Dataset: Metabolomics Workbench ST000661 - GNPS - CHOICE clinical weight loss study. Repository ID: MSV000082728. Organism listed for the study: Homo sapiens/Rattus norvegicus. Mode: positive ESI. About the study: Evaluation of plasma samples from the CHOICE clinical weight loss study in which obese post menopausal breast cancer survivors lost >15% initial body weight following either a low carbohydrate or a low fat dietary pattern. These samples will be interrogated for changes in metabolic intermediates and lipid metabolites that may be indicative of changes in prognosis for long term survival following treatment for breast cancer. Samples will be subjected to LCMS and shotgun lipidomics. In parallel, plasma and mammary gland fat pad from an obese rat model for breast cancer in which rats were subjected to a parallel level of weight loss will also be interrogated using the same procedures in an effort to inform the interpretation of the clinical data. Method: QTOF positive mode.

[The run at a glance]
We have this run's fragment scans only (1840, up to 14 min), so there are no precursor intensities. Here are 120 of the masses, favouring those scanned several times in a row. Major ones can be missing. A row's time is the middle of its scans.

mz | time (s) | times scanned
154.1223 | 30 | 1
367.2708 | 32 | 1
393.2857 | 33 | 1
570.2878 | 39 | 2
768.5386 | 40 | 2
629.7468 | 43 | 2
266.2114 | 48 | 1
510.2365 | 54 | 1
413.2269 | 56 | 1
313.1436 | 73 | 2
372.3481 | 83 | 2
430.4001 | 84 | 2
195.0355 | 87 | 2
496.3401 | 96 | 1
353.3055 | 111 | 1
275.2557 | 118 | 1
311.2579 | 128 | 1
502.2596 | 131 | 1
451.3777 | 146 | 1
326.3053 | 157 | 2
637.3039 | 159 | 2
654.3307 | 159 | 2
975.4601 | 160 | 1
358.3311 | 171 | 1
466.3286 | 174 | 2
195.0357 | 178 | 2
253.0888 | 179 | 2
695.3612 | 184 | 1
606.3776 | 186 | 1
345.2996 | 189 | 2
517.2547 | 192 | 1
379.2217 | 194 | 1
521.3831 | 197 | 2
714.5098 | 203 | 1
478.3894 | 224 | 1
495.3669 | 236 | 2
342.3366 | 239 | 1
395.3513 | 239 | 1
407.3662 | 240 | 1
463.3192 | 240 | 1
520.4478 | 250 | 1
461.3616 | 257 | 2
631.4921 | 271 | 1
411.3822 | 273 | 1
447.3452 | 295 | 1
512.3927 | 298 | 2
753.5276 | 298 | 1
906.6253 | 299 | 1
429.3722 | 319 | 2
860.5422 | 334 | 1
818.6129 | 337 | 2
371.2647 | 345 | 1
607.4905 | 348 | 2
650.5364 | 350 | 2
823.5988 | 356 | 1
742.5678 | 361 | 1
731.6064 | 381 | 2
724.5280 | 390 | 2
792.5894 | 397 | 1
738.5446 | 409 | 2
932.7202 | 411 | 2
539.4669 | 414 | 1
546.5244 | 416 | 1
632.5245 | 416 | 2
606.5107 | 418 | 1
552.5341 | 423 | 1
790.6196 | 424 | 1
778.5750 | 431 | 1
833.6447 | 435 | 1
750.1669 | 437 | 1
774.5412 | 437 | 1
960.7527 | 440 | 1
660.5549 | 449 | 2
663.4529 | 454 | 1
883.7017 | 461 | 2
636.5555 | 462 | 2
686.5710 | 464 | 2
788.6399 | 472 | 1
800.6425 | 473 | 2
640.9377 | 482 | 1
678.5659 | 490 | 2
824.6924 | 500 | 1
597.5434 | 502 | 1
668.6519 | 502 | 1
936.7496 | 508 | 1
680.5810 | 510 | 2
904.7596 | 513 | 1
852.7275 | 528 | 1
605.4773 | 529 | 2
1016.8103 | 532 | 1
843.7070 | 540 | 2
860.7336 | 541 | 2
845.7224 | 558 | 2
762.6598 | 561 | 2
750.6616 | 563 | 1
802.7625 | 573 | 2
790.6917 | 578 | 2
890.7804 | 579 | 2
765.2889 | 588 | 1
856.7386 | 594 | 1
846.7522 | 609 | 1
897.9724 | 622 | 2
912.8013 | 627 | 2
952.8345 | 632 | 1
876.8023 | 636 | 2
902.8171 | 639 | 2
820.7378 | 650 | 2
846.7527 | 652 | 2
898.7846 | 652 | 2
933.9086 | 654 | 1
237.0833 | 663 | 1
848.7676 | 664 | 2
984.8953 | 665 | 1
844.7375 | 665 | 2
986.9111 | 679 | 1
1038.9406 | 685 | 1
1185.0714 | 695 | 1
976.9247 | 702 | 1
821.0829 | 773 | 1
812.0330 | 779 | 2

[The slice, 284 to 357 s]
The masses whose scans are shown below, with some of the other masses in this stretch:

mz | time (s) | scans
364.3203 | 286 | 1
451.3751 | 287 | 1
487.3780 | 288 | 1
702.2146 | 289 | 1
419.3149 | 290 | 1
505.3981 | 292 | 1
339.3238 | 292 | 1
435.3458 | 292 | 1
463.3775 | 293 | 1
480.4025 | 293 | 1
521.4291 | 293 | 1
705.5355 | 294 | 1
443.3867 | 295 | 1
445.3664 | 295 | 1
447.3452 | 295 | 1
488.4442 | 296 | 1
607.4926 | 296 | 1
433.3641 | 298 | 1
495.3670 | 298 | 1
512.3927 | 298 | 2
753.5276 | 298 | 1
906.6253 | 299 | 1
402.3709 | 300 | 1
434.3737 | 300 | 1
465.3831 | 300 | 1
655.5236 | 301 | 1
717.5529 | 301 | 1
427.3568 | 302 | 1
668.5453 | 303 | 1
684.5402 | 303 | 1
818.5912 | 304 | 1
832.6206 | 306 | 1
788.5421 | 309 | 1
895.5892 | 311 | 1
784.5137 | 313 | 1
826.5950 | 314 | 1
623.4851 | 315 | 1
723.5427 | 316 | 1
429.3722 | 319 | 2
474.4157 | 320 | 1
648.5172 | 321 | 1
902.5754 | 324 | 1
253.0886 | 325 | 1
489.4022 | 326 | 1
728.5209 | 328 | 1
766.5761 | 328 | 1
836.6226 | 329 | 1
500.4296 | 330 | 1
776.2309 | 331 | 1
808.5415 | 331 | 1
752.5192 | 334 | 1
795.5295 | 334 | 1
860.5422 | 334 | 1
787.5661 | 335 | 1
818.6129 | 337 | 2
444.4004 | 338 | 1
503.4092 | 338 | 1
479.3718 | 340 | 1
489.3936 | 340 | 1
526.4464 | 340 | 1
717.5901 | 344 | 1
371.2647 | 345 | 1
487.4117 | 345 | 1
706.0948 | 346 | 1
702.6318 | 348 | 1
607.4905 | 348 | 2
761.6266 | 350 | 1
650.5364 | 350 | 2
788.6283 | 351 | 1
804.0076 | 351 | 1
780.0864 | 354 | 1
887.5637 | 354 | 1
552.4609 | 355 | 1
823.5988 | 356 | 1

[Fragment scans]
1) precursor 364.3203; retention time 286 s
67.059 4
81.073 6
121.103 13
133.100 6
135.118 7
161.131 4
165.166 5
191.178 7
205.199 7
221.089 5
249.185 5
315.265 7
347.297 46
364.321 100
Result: The ion is C23H42NO2+.
Annotated peaks: 364.321 = C23H42NO2+ precursor; 347.297 = C23H39O2+ (loss of NH3); 249.185 = C16H25O2+; 135.118 = C10H15+

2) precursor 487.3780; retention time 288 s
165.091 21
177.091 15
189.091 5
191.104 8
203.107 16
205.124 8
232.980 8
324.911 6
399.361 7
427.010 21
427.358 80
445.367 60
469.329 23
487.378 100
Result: The ion is C31H51O4+.
Annotated peaks: 487.378 = C31H51O4+ precursor; 445.367 = C29H49O3+ (loss of C2H2O); 427.358 = C29H47O2+ (loss of C2H4O2); 399.361 = C28H47O+ (loss of C3H4O3); 203.107 = C13H15O2+; 189.091 = C12H13O2+; 177.091 = C11H13O2+; 165.091 = C10H13O2+

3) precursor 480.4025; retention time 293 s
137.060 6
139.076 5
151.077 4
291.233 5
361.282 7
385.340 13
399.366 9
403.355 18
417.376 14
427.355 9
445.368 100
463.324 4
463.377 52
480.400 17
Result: Likely formula C29H50O4 ([M+NH4]+, ion C29H54NO4+).
Structure candidates for C29H50O4 [M+NH4]+, most likely first: CC1=C(CCC(C)(O)CCCC(C)CCCC(C)CCCC(C)C)C(=O)C2(C)OC2(C)C1=O, p=0.16; Alpha-Tocospiro A, CC(=O)C1(O)C(C)=C(C)C(=O)C12CCC(C)(CCCC(C)CCCC(C)CCCC(C)C)O2, p=0.15; CC1=C(C)C(=O)C2(CCC(C)(O)CCCC(C)CCCC(C)CCCC(C)C)OC2(C)C1=O, p=0.10; CC1=C2CCC(C)(CCCC(C)CCCC(C)CCCC(C)C)OC23OC3(C)C(C)(O)C1=O, p=0.07; CC(=O)C12OC(C)(CCCC(C)CCCC(C)CCCC(C)C)CCC1(O)C(=O)C(C)=C2C, p=0.05; something else, p=0.47
Annotated peaks: 463.377 = C29H51O4+ (loss of NH3); 445.368 = C29H49O3+ (loss of H2O + NH3); 403.355 = C27H47O2+ (loss of C2H7NO2); 291.233 = C19H31O2+; 139.076 = C8H11O2+; 137.060 = C8H9O2+

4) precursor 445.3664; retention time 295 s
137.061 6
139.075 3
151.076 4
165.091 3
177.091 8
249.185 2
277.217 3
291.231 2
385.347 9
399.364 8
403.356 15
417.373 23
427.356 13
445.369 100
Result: The ion is C29H49O3+. Class: Prenol lipids.
Annotated peaks: 445.369 = C29H49O3+ precursor; 427.356 = C29H47O2+ (loss of H2O); 417.373 = C28H49O2+ (loss of CO); 403.356 = C27H47O2+ (loss of C2H2O); 399.364 = C28H47O+ (loss of CH2O2); 385.347 = C27H45O+ (loss of C2H4O2); 291.231 = C19H31O2+; 277.217 = C18H29O2+; 249.185 = C16H25O2+; 177.091 = C11H13O2+; 165.091 = C10H13O2+; 151.076 = C9H11O2+; 139.075 = C8H11O2+

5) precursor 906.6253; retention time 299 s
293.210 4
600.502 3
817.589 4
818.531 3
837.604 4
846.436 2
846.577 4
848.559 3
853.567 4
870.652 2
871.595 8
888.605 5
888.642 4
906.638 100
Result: Precursor loses HCl to 870.652.

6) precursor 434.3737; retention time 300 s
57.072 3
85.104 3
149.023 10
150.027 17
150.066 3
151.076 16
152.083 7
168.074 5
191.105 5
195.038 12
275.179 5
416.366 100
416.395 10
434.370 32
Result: Formula candidates: C26H48N3O2+ 0.88. If right, neutral C26H47N3O2, [M+H]+. Under C26H48N3O2+: assigned ions: 416.366 C26H46N3O+, 152.083 C7H10N3O+, 151.076 C9H11O2+.

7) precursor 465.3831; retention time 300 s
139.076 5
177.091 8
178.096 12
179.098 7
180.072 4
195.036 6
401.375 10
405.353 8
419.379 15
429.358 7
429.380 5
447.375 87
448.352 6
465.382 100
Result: Precursor loses H2O to 447.375, CH2O2 to 419.379.

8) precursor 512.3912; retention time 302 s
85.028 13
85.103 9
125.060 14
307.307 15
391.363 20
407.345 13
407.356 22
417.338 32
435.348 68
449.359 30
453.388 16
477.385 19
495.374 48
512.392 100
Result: Ion formula probably C29H54NO6+. A better scan would help confirm this.

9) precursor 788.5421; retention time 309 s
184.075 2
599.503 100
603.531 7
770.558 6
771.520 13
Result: Lipid: PG 36:4 (C42H75O10P, [M+NH4]+).
Annotated peaks: 771.520 = C42H76O10P+ (loss of NH3); 599.503 = C39H67O4+

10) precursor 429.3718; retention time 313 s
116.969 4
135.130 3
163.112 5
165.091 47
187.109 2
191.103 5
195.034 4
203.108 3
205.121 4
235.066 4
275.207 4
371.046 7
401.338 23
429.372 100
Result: Likely formula C29H48O2 ([M+H]+, ion C29H49O2+). A better scan would help confirm this.
Structure candidates for C29H48O2 [M+H]+, most likely first: Cc1c(C)c2c(c(C)c1O)C=CC(C)(CCCC(C)CCCC(C)CCCC(C)C)O2, p=0.18; C=C(C)C(CCC(C)CCCC(C)C)CCC1(C)CCc2c(C)c(O)c(C)c(C)c2O1, p=0.05; CCC(CCC(C)C1CCC2C3C(=O)C=C4CC(O)CCC4(C)C3CCC12C)C(C)C, p=0.03; something else, p=0.74
Annotated peaks: 429.372 = C29H49O2+ precursor; 165.091 = C10H13O2+; 163.112 = C11H15O+

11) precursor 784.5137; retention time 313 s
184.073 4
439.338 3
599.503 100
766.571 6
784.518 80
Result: [M+H]+ of PS 36:4, C42H74NO10P (rule-based lipid annotation). Only the total of carbons and double bonds is known.
Annotated peaks: 784.518 = C42H75NO10P+ precursor; 599.503 = C39H67O4+

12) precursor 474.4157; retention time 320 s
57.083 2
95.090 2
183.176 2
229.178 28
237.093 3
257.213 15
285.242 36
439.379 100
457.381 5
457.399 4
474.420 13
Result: [M+NH4]+ of DG 24:0, C27H52O5 (rule-based lipid annotation). Sum composition; the individual chains are not resolved.
Annotated peaks: 474.420 = C27H56NO5+ precursor; 439.379 = C27H51O4+ (loss of H2O + NH3); 285.242 = C17H33O3+; 257.213 = C15H29O3+

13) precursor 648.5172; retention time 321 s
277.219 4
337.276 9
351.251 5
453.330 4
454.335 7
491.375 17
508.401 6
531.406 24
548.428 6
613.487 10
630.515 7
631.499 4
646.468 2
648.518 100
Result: The ion is best explained as C39H70NO6+.
Annotated peaks: 648.518 = C39H70NO6+ precursor; 613.487 = C39H65O5+ (loss of H2O + NH3); 531.406 = C33H55O5+; 508.401 = C30H54NO5+; 491.375 = C30H51O5+; 337.276 = C21H37O3+

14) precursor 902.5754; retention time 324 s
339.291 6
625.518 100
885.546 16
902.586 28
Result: Level 3: PI 38:5 | C47H81O13P | [M+NH4]+.
Annotated peaks: 902.586 = C47H85NO13P+ precursor; 885.546 = C47H82O13P+ (loss of NH3); 339.291 = C21H39O3+

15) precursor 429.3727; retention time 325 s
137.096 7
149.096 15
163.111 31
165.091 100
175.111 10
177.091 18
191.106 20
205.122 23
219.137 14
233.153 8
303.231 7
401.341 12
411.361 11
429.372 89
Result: The ion is C29H49O2+. Class: Prenol lipids.
Annotated peaks: 429.372 = C29H49O2+ precursor; 411.361 = C29H47O+ (loss of H2O); 401.341 = C27H45O2+ (loss of C2H4); 303.231 = C20H31O2+; 233.153 = C15H21O2+; 219.137 = C14H19O2+; 205.122 = C13H17O2+; 191.106 = C12H15O2+; 177.091 = C11H13O2+; 175.111 = C12H15O+; 165.091 = C10H13O2+; 163.111 = C11H15O+; 149.096 = C10H13O+; 137.096 = C9H13O+

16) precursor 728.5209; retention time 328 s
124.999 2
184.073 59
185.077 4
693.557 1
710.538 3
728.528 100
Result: Fragments are those of a phosphatidylcholine. Mass fits PC 32:3, C40H74NO8P, as [M+H]+.
Annotated peaks: 728.528 = C40H75NO8P+ precursor; 184.073 = C5H15NO4P+

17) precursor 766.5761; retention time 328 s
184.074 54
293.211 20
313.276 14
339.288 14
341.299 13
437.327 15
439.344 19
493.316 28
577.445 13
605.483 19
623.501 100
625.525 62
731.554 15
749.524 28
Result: Level 3: PC O-36:5 | C44H80NO7P | [M+H]+. Only the total of carbons and double bonds is known.
Annotated peaks: 339.288 = C21H39O3+; 313.276 = C19H37O3+; 293.211 = C18H29O3+; 184.074 = C5H15NO4P+

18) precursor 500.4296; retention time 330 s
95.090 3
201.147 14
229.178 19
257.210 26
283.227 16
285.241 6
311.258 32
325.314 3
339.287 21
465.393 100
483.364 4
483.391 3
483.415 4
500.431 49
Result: DG 26:1, C29H54O5, [M+NH4]+; diacylglycerol by its class-specific fragments.
Annotated peaks: 500.431 = C29H58NO5+ precursor; 465.393 = C29H53O4+ (loss of H2O + NH3); 311.258 = C19H35O3+; 283.227 = C17H31O3+; 257.210 = C15H29O3+

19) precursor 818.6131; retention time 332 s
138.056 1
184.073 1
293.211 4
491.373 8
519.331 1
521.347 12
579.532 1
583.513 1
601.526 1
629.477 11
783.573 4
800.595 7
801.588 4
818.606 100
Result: Precursor loses NH3 to 801.588. Small ions: 138.056 C7H8NO2+.

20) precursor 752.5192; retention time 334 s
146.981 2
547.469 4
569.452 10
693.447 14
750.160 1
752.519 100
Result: Likely formula C40H76NO8P ([M+Na]+, ion C40H76NNaO8P+). Class: Glycerophospholipids.
Annotated peaks: 752.519 = C40H76NNaO8P+ precursor; 693.447 = C37H67NaO8P+ (loss of C3H9N); 547.469 = C33H64NaO4+; 146.981 = C2H5NaO4P+

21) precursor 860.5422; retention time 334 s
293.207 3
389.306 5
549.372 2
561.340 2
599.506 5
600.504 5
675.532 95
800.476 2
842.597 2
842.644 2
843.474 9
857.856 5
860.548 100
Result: Level 3: PS 42:8 | C48H78NO10P | [M+H]+.
Annotated peaks: 860.548 = C48H79NO10P+ precursor; 599.506 = C39H67O4+; 389.306 = C25H41O3+

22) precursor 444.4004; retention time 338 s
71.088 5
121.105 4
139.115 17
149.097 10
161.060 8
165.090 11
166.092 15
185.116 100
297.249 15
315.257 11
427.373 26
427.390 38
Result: Precursor loses NH3 to 427.373. Small ions: 149.097 C10H13O+.

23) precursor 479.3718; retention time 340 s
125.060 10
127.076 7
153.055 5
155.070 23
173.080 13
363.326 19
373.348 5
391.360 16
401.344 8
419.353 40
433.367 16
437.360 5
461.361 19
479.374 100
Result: The ion is C29H51O5+.
Annotated peaks: 479.374 = C29H51O5+ precursor; 461.361 = C29H49O4+ (loss of H2O); 433.367 = C28H49O3+ (loss of CH2O2); 419.353 = C27H47O3+ (loss of C2H4O2); 401.344 = C27H45O2+ (loss of C2H6O3); 373.348 = C26H45O+; 363.326 = C24H43O2+; 173.080 = C8H13O4+; 155.070 = C8H11O3+; 153.055 = C8H9O3+; 127.076 = C7H11O2+; 125.060 = C7H9O2+

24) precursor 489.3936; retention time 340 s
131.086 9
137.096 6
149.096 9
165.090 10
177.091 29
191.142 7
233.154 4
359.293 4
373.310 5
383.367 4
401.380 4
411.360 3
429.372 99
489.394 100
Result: The ion is C31H53O4+.
Annotated peaks: 489.394 = C31H53O4+ precursor; 429.372 = C29H49O2+ (loss of C2H4O2); 401.380 = C28H49O+ (loss of C3H4O3); 373.310 = C25H41O2+; 233.154 = C15H21O2+; 191.142 = C13H19O+; 177.091 = C11H13O2+; 149.096 = C10H13O+; 137.096 = C9H13O+; 131.086 = C10H11+

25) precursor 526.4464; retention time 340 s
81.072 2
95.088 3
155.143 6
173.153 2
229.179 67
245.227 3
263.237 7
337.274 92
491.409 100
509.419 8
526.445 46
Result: [M+NH4]+ of DG 10:0_18:2, C31H56O5 (rule-based lipid annotation). Double-bond positions are not determined.
Annotated peaks: 526.445 = C31H60NO5+ precursor; 509.419 = C31H57O5+ (loss of NH3); 491.409 = C31H55O4+ (loss of H2O + NH3); 337.274 = C21H37O3+; 263.237 = C18H31O+; 229.179 = C13H25O3+; 155.143 = C10H19O+

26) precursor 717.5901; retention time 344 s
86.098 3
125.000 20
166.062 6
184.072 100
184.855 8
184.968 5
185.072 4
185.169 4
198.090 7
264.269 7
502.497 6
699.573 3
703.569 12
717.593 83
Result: Lipid: SM 35:1;O2 (C40H81N2O6P, [M+H]+).
Annotated peaks: 717.593 = C40H82N2O6P+ precursor; 502.497 = C34H64NO+; 264.269 = C18H34N+; 198.090 = C6H17NO4P+; 166.062 = C5H13NO3P+; 125.000 = C2H6O4P+

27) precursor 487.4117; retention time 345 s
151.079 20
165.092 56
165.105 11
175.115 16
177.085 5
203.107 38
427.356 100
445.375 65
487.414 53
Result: Ion formula probably C32H55O3+.
Structure candidates for C32H54O3 [M+H]+, most likely first: C=CCOCc1c(O)c(C)c(C)c2c1CCC(C)(CCCC(C)CCCC(C)CCCC(C)C)O2, p=0.21; Cc1c(C)c2c(c(C)c1OCC1CO1)CCC(C)(CCCC(C)CCCC(C)CCCC(C)C)O2, p=0.19; Cc1c(C)c2c(c(C)c1O)CC(CC1CO1)C(C)(CCCC(C)CCCC(C)CCCC(C)C)O2, p=0.08; Cc1c(C)c2c(c(C)c1O)CC(OC1CC1)C(C)(CCCC(C)CCCC(C)CCCC(C)C)O2, p=0.06; something else, p=0.46
Annotated peaks: 487.414 = C32H55O3+ precursor; 427.356 = C29H47O2+ (loss of C3H8O); 203.107 = C13H15O2+; 165.092 = C10H13O2+

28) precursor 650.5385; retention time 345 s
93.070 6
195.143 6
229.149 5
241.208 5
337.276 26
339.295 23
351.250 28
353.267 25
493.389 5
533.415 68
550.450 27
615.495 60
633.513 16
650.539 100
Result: Precursor loses NH3 to 633.513. Small ions: 93.070 C7H9+.

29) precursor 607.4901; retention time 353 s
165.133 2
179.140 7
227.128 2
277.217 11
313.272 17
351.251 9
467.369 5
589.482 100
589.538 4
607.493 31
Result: Likely formula C37H66O6 ([M+H]+, ion C37H67O6+). Class: Glycerolipids.
Annotated peaks: 607.493 = C37H67O6+ precursor; 589.482 = C37H65O5+ (loss of H2O); 277.217 = C18H29O2+

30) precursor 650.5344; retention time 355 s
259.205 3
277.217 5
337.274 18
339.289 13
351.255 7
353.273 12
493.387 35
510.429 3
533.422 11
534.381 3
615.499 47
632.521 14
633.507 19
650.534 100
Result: The ion is best explained as C39H72NO6+.
Annotated peaks: 650.534 = C39H72NO6+ precursor; 633.507 = C39H69O6+ (loss of NH3); 615.499 = C39H67O5+ (loss of H2O + NH3); 533.422 = C33H57O5+; 493.387 = C30H53O5+; 353.273 = C24H35NO+•; 339.289 = C21H39O3+; 337.274 = C21H37O3+; 277.217 = C18H29O2+; 259.205 = C18H27O+

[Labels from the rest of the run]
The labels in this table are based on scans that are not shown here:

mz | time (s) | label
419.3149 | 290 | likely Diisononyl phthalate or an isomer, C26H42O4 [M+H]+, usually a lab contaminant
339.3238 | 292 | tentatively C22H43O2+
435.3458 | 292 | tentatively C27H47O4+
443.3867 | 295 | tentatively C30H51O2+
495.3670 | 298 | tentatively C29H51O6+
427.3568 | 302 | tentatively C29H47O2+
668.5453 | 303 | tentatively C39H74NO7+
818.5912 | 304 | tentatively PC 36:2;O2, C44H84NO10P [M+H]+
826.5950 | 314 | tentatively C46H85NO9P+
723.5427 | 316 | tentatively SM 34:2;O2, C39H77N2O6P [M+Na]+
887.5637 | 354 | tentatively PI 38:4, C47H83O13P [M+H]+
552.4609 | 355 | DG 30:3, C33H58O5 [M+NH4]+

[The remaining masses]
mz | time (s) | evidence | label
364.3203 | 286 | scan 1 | C23H42NO2+
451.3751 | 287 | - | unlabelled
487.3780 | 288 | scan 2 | C31H51O4+
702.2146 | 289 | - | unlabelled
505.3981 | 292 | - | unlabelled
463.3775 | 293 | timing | probably [M+H]+ of the molecule that gives 480.4025 (C29H50O4)
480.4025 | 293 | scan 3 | probably C29H50O4 [M+NH4]+
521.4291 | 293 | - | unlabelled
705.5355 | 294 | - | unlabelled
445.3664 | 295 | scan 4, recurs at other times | C29H49O3+ (perhaps background, or a peak's tail)
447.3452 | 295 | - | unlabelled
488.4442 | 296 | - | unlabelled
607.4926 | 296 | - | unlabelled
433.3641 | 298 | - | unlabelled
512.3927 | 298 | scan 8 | tentatively C29H54NO6+
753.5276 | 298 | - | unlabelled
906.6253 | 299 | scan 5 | unlabelled
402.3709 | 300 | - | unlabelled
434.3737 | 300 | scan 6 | unlabelled
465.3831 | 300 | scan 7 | unlabelled
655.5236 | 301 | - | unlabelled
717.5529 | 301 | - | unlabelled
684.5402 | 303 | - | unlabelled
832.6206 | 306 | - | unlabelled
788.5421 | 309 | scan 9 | PG 36:4 or its isomer BMP, C42H75O10P [M+NH4]+
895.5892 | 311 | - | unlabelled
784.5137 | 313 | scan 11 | PS 36:4, C42H74NO10P [M+H]+
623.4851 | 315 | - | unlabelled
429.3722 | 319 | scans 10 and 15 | probably C29H48O2 [M+H]+
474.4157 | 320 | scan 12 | DG 24:0, C27H52O5 [M+NH4]+
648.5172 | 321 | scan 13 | C39H70NO6+
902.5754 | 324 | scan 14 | PI 38:5, C47H81O13P [M+NH4]+
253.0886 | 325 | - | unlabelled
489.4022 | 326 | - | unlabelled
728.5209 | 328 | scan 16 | PC 32:3, C40H74NO8P [M+H]+
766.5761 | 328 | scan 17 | PC O-36:5, C44H80NO7P [M+H]+
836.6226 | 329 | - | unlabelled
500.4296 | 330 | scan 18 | DG 26:1, C29H54O5 [M+NH4]+
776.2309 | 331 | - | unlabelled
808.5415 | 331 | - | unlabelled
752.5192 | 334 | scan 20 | probably C40H76NO8P [M+Na]+
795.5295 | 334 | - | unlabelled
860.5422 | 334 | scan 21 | PS 42:8, C48H78NO10P [M+H]+
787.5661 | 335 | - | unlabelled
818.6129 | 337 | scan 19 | unlabelled
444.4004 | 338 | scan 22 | unlabelled
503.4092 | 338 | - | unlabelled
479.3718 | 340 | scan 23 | C29H51O5+
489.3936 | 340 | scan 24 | C31H53O4+
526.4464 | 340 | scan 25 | DG 10:0_18:2, C31H56O5 [M+NH4]+
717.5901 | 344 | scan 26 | SM 35:1;O2, C40H81N2O6P [M+H]+
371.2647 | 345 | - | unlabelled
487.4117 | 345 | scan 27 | tentatively C32H55O3+
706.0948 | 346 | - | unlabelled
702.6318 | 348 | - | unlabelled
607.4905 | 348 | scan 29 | probably C37H66O6 [M+H]+
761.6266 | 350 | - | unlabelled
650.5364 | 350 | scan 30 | C39H72NO6+
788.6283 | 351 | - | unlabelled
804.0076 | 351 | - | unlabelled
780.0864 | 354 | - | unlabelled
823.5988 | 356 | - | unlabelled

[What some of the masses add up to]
- At 293 s, 2 masses probably come from one molecule, C29H50O4: 480.4025 [M+NH4]+ and 463.3775 [M+H]+.